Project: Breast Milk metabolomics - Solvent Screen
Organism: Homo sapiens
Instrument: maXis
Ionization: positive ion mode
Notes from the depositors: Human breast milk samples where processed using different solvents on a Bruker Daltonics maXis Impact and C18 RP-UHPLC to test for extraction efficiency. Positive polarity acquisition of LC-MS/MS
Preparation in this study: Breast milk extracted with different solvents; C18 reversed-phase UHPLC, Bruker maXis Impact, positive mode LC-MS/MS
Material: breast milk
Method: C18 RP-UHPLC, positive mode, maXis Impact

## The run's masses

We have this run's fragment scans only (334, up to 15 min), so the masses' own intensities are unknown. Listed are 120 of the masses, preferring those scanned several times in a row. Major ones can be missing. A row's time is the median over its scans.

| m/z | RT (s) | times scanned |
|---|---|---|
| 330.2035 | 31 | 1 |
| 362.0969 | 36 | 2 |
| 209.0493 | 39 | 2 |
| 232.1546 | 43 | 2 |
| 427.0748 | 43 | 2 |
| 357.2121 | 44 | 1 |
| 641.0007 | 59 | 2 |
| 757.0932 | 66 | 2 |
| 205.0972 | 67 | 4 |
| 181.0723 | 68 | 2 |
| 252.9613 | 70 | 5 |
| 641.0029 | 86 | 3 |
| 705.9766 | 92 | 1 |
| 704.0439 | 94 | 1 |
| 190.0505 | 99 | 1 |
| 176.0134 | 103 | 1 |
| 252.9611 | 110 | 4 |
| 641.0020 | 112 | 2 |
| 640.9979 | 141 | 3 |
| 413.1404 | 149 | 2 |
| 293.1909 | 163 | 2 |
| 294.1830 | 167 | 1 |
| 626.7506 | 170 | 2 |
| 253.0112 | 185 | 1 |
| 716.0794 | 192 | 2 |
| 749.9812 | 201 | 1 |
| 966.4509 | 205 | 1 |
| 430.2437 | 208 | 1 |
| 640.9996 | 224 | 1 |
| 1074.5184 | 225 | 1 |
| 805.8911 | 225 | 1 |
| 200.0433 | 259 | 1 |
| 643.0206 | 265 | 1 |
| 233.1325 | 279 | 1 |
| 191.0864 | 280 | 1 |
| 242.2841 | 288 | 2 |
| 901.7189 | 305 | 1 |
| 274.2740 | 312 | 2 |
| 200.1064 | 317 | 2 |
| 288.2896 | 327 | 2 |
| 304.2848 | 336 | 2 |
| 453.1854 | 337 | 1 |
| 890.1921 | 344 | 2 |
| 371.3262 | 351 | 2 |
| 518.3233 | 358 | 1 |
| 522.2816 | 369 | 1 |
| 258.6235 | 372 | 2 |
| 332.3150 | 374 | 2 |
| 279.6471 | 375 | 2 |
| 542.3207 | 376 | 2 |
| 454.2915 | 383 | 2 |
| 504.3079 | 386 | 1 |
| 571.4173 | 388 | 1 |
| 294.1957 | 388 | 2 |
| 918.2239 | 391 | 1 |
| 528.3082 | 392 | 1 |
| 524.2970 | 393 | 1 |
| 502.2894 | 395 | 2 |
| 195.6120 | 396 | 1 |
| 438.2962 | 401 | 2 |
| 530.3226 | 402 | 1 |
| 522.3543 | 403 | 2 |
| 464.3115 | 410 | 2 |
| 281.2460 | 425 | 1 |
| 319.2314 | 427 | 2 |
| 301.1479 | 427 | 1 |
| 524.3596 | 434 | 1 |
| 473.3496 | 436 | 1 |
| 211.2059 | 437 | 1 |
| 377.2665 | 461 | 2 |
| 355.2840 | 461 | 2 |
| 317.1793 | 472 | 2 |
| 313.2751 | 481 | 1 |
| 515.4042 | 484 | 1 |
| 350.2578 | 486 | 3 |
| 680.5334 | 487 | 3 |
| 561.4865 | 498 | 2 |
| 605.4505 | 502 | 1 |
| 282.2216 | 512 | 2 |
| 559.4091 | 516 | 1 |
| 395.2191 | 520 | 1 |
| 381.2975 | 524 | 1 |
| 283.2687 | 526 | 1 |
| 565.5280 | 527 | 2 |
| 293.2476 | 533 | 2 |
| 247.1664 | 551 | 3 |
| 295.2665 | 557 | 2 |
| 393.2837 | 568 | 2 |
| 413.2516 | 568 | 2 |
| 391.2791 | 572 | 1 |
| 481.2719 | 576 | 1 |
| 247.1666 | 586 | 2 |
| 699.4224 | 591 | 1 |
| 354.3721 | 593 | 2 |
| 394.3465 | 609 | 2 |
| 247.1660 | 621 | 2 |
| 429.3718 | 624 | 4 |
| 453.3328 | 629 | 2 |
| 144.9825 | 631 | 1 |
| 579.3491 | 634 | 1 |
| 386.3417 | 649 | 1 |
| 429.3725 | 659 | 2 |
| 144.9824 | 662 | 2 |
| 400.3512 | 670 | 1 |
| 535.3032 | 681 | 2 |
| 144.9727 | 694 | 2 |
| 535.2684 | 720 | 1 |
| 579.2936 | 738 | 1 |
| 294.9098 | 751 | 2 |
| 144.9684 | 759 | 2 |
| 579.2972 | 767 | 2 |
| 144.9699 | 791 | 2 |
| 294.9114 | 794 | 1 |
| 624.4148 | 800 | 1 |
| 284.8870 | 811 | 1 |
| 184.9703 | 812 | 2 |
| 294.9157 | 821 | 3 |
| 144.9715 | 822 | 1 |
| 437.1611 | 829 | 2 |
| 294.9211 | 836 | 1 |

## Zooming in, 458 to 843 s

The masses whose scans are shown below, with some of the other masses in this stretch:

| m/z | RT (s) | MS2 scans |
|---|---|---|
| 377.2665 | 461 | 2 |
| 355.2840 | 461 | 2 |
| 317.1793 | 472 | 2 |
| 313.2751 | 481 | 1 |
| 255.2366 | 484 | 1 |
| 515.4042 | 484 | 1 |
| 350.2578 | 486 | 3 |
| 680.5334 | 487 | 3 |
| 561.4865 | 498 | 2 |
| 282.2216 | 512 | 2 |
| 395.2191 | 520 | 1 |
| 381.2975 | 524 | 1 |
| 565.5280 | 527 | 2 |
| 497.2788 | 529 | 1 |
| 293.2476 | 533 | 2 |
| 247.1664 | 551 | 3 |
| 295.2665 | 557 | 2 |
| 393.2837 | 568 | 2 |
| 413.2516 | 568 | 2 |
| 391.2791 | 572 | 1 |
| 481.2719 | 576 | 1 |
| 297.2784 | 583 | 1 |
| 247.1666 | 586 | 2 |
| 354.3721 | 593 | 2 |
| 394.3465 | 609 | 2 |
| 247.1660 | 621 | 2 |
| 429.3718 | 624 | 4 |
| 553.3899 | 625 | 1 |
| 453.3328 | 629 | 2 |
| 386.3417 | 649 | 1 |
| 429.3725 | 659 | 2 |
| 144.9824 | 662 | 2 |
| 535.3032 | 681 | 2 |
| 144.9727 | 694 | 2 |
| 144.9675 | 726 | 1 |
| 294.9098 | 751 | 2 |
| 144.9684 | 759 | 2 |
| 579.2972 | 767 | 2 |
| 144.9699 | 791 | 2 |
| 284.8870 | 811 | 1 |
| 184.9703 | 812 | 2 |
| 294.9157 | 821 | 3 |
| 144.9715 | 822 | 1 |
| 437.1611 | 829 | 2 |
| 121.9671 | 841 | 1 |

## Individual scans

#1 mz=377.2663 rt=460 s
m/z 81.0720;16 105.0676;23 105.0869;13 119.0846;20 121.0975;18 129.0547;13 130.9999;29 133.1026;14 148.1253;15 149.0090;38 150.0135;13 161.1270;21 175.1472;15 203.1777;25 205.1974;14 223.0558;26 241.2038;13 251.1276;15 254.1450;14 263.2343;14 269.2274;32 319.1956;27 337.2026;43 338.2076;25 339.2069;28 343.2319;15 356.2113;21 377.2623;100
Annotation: The ion is C21H38NaO4+. This ion alone may not settle the call. Some main peaks are unassigned, so the spectrum may be mixed.

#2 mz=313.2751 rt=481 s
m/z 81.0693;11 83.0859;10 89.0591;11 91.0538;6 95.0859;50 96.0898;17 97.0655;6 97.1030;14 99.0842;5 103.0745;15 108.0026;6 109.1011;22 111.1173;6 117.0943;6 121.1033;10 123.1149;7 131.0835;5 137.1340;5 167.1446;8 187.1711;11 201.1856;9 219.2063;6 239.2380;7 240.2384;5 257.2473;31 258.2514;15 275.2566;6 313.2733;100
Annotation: Ion formula probably C19H37O3+.
Peaks:
m/z 81.0693 C6H9+
m/z 83.0859 C6H11+
m/z 91.0538 C7H7+
m/z 95.0859 C7H11+
m/z 97.0655 C6H9O+
m/z 103.0745 C5H11O2+
m/z 109.1011 C8H13+
m/z 111.1173 C8H15+
m/z 201.1856 C12H25O2+ (loss of C7H12O)
m/z 239.2380 C16H31O+ (loss of C3H6O2)
m/z 257.2473 C16H33O2+ (loss of C3H4O)
m/z 275.2566 C16H35O3+ (loss of C3H2)
m/z 313.2733 C19H37O3+ (precursor)

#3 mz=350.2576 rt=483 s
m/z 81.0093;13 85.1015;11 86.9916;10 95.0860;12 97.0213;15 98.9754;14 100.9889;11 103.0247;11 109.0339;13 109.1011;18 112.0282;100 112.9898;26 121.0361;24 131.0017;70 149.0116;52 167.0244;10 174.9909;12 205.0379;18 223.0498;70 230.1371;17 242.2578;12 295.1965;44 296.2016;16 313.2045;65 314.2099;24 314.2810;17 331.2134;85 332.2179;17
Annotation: Precursor loses HCl to 314.2810. By mass alone: 109.1011 C8H13+, 95.0860 C7H11+, 85.1015 C6H13+.

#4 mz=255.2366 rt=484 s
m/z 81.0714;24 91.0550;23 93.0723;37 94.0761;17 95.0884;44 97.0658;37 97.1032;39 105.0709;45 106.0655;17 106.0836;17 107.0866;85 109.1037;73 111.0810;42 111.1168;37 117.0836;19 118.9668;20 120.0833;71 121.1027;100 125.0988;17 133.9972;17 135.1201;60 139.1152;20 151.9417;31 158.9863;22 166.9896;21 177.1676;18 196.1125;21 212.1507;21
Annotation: Not annotated.

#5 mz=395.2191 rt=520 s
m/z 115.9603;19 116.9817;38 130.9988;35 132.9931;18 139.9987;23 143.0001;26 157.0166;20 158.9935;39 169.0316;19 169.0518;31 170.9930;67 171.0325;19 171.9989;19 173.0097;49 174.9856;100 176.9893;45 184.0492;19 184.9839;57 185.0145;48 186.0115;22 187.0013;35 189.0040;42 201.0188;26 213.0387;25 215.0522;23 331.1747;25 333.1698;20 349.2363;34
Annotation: Candidate ion formulas, none certain: C17H35N2O6S+, score 0.09.

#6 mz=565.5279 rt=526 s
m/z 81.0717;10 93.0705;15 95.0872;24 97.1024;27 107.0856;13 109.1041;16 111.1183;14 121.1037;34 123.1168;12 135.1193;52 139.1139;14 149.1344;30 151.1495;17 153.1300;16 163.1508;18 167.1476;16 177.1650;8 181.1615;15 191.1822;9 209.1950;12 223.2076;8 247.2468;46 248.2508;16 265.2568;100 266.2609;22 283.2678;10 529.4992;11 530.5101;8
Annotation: By mass alone: 151.1495 C11H19+, 123.1168 C9H15+, 111.1183 C8H15+, 107.0856 C8H11+, 97.1024 C7H13+, 93.0705 C7H9+.

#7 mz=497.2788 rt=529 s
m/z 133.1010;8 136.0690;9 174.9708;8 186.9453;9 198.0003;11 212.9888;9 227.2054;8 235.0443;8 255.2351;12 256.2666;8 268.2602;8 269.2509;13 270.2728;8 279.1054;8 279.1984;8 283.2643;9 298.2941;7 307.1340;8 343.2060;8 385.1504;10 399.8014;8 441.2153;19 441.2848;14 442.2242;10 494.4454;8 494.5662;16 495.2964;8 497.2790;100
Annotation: The ion is C28H43NaO4P+. This ion alone may not settle the call.

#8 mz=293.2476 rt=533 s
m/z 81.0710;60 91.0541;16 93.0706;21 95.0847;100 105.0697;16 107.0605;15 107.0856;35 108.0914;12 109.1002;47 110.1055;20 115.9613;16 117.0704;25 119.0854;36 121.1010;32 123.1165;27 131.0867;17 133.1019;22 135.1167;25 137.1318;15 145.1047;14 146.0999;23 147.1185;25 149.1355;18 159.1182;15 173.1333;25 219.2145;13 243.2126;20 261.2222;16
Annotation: A weak lead: FA 18:3 methyl ester, C19H32O2, [M+H]+.
Peaks:
m/z 81.0710 C6H9+
m/z 91.0541 C7H7+
m/z 93.0706 C7H9+
m/z 95.0847 C7H11+ (loss of C12H22O2)
m/z 105.0697 C8H9+ (loss of C11H24O2)
m/z 107.0856 C8H11+ (loss of C11H22O2)
m/z 109.1002 C8H13+ (loss of C11H20O2)
m/z 117.0704 C9H9+
m/z 119.0854 C9H11+ (loss of C10H22O2)
m/z 121.1010 C9H13+ (loss of C10H20O2)
m/z 123.1165 C9H15+ (loss of C10H18O2)
m/z 131.0867 C10H11+
m/z 133.1019 C10H13+ (loss of C9H20O2)
m/z 135.1167 C10H15+ (loss of C9H18O2)
m/z 137.1318 C10H17+ (loss of C9H16O2)
m/z 159.1182 C12H15+
m/z 243.2126 C18H27+
m/z 261.2222 C18H29O+ (loss of CH4O)

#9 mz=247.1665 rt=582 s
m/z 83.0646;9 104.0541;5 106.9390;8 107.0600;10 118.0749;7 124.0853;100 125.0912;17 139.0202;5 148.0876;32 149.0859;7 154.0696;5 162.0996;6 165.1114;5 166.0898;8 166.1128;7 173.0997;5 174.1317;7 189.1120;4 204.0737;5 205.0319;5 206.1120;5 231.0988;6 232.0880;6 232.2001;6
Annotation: Ion formula probably C12H19N6+. A better scan would help confirm this.
Peaks:
m/z 107.0600 C6H7N2+ (loss of C6H12N4)
m/z 124.0853 C6H10N3+ (loss of C6H9N3)
m/z 148.0876 C8H10N3+ (loss of C4H9N3)

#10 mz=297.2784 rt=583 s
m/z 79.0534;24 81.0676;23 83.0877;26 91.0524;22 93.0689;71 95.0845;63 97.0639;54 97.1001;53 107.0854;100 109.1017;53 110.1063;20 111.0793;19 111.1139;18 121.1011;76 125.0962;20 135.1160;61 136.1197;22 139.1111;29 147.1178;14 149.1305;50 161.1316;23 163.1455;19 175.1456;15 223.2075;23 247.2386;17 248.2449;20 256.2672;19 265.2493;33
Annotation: C19H37O2+; most likely C19H36O2 as [M+H]+. No structure assigned. Class: Fatty Acyls.
Peaks:
m/z 79.0534 C6H7+
m/z 93.0689 C7H9+
m/z 95.0845 C7H11+
m/z 97.0639 C6H9O+
m/z 97.1001 C7H13+
m/z 107.0854 C8H11+
m/z 109.1017 C8H13+ (loss of C11H24O2)
m/z 111.0793 C7H11O+ (loss of C12H26O)
m/z 121.1011 C9H13+
m/z 125.0962 C8H13O+ (loss of C11H24O)
m/z 135.1160 C10H15+
m/z 139.1111 C9H15O+ (loss of C10H22O)
m/z 147.1178 C11H15+
m/z 161.1316 C12H17+
m/z 223.2075 C15H27O+ (loss of C4H10O)

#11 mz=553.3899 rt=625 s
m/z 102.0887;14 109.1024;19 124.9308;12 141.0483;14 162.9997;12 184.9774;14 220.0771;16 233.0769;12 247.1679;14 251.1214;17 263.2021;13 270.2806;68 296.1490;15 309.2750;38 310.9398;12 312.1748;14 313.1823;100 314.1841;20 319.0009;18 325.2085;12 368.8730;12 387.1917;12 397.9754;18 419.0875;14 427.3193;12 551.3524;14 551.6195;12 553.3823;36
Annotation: Ion formula probably C30H58NaO5S+. A better scan would help confirm this.

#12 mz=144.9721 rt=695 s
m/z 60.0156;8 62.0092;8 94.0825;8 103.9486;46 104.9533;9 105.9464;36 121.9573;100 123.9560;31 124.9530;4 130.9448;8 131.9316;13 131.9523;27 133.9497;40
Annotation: Likely inorganic or metal-containing ion.

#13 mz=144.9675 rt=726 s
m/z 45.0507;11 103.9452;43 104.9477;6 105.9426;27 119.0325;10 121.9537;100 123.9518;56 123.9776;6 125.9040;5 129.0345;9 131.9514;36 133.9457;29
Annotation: Likely inorganic or metal-containing ion.

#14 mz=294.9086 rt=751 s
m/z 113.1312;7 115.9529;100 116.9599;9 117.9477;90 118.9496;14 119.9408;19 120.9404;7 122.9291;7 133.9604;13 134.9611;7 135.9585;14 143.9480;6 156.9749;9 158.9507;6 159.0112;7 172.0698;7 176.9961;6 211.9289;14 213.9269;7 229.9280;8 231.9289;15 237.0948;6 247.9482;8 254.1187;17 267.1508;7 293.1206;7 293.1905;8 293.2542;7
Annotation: No confident match or formula.

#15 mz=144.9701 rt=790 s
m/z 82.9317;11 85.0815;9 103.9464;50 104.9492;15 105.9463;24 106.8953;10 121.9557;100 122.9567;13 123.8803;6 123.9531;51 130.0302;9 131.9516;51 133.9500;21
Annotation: Likely inorganic or metal-containing ion.

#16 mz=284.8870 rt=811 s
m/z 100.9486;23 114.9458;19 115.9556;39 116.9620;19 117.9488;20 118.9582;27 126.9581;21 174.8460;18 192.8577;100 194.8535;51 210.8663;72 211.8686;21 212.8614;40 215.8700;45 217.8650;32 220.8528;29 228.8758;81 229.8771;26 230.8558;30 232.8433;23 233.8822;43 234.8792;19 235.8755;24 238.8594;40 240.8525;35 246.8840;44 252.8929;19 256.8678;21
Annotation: Precursor loses 3 H2O to 230.8558.

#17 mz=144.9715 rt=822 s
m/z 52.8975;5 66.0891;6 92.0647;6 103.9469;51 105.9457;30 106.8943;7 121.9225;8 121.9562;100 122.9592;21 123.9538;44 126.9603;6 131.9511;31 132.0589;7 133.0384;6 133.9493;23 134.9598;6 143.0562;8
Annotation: Likely inorganic or metal-containing ion.

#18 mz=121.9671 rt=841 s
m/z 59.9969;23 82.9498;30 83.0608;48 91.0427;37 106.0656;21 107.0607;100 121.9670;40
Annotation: Not annotated.

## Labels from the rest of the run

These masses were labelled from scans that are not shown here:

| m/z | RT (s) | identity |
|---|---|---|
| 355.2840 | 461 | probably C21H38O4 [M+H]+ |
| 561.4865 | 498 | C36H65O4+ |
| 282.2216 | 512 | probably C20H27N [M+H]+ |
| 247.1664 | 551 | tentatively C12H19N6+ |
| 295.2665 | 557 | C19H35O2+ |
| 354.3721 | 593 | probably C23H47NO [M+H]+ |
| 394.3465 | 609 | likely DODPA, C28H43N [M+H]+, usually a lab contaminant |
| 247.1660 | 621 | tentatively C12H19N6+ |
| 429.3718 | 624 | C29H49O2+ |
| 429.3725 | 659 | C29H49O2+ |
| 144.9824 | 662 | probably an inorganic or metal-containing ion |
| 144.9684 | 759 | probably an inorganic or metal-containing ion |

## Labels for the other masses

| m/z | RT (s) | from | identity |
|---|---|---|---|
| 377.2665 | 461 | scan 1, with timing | probably [M+Na]+ of the molecule that gives 355.2840 (C21H38O4) |
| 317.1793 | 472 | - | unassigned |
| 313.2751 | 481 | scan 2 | tentatively C19H37O3+ |
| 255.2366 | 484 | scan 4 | unassigned |
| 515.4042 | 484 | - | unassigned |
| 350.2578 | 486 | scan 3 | unassigned |
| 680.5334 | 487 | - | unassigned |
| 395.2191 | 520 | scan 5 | unassigned |
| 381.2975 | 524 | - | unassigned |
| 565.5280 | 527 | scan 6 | unassigned |
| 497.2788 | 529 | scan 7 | probably C28H43NaO4P+ |
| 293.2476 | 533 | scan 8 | tentatively FA 18:3 methyl ester, C19H32O2 [M+H]+ |
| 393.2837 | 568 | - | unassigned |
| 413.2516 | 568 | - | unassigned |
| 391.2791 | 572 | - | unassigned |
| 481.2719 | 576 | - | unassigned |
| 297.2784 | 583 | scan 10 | probably C19H36O2 [M+H]+ |
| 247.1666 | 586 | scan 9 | tentatively C12H19N6+ |
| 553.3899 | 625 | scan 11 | tentatively C30H58NaO5S+ |
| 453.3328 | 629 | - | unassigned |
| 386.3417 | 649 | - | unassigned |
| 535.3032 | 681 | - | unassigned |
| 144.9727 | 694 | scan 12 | probably an inorganic or metal-containing ion |
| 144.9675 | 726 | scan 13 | probably an inorganic or metal-containing ion |
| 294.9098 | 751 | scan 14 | unassigned |
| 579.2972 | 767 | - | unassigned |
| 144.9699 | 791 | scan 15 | probably an inorganic or metal-containing ion |
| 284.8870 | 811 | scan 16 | unassigned |
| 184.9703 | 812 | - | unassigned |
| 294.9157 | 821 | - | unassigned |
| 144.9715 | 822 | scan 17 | probably an inorganic or metal-containing ion |
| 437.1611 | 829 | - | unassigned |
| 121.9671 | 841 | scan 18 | unassigned |

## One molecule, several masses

- At 461 s, 2 masses probably come from one molecule, C21H38O4: 355.2840 [M+H]+ and 377.2665 [M+Na]+.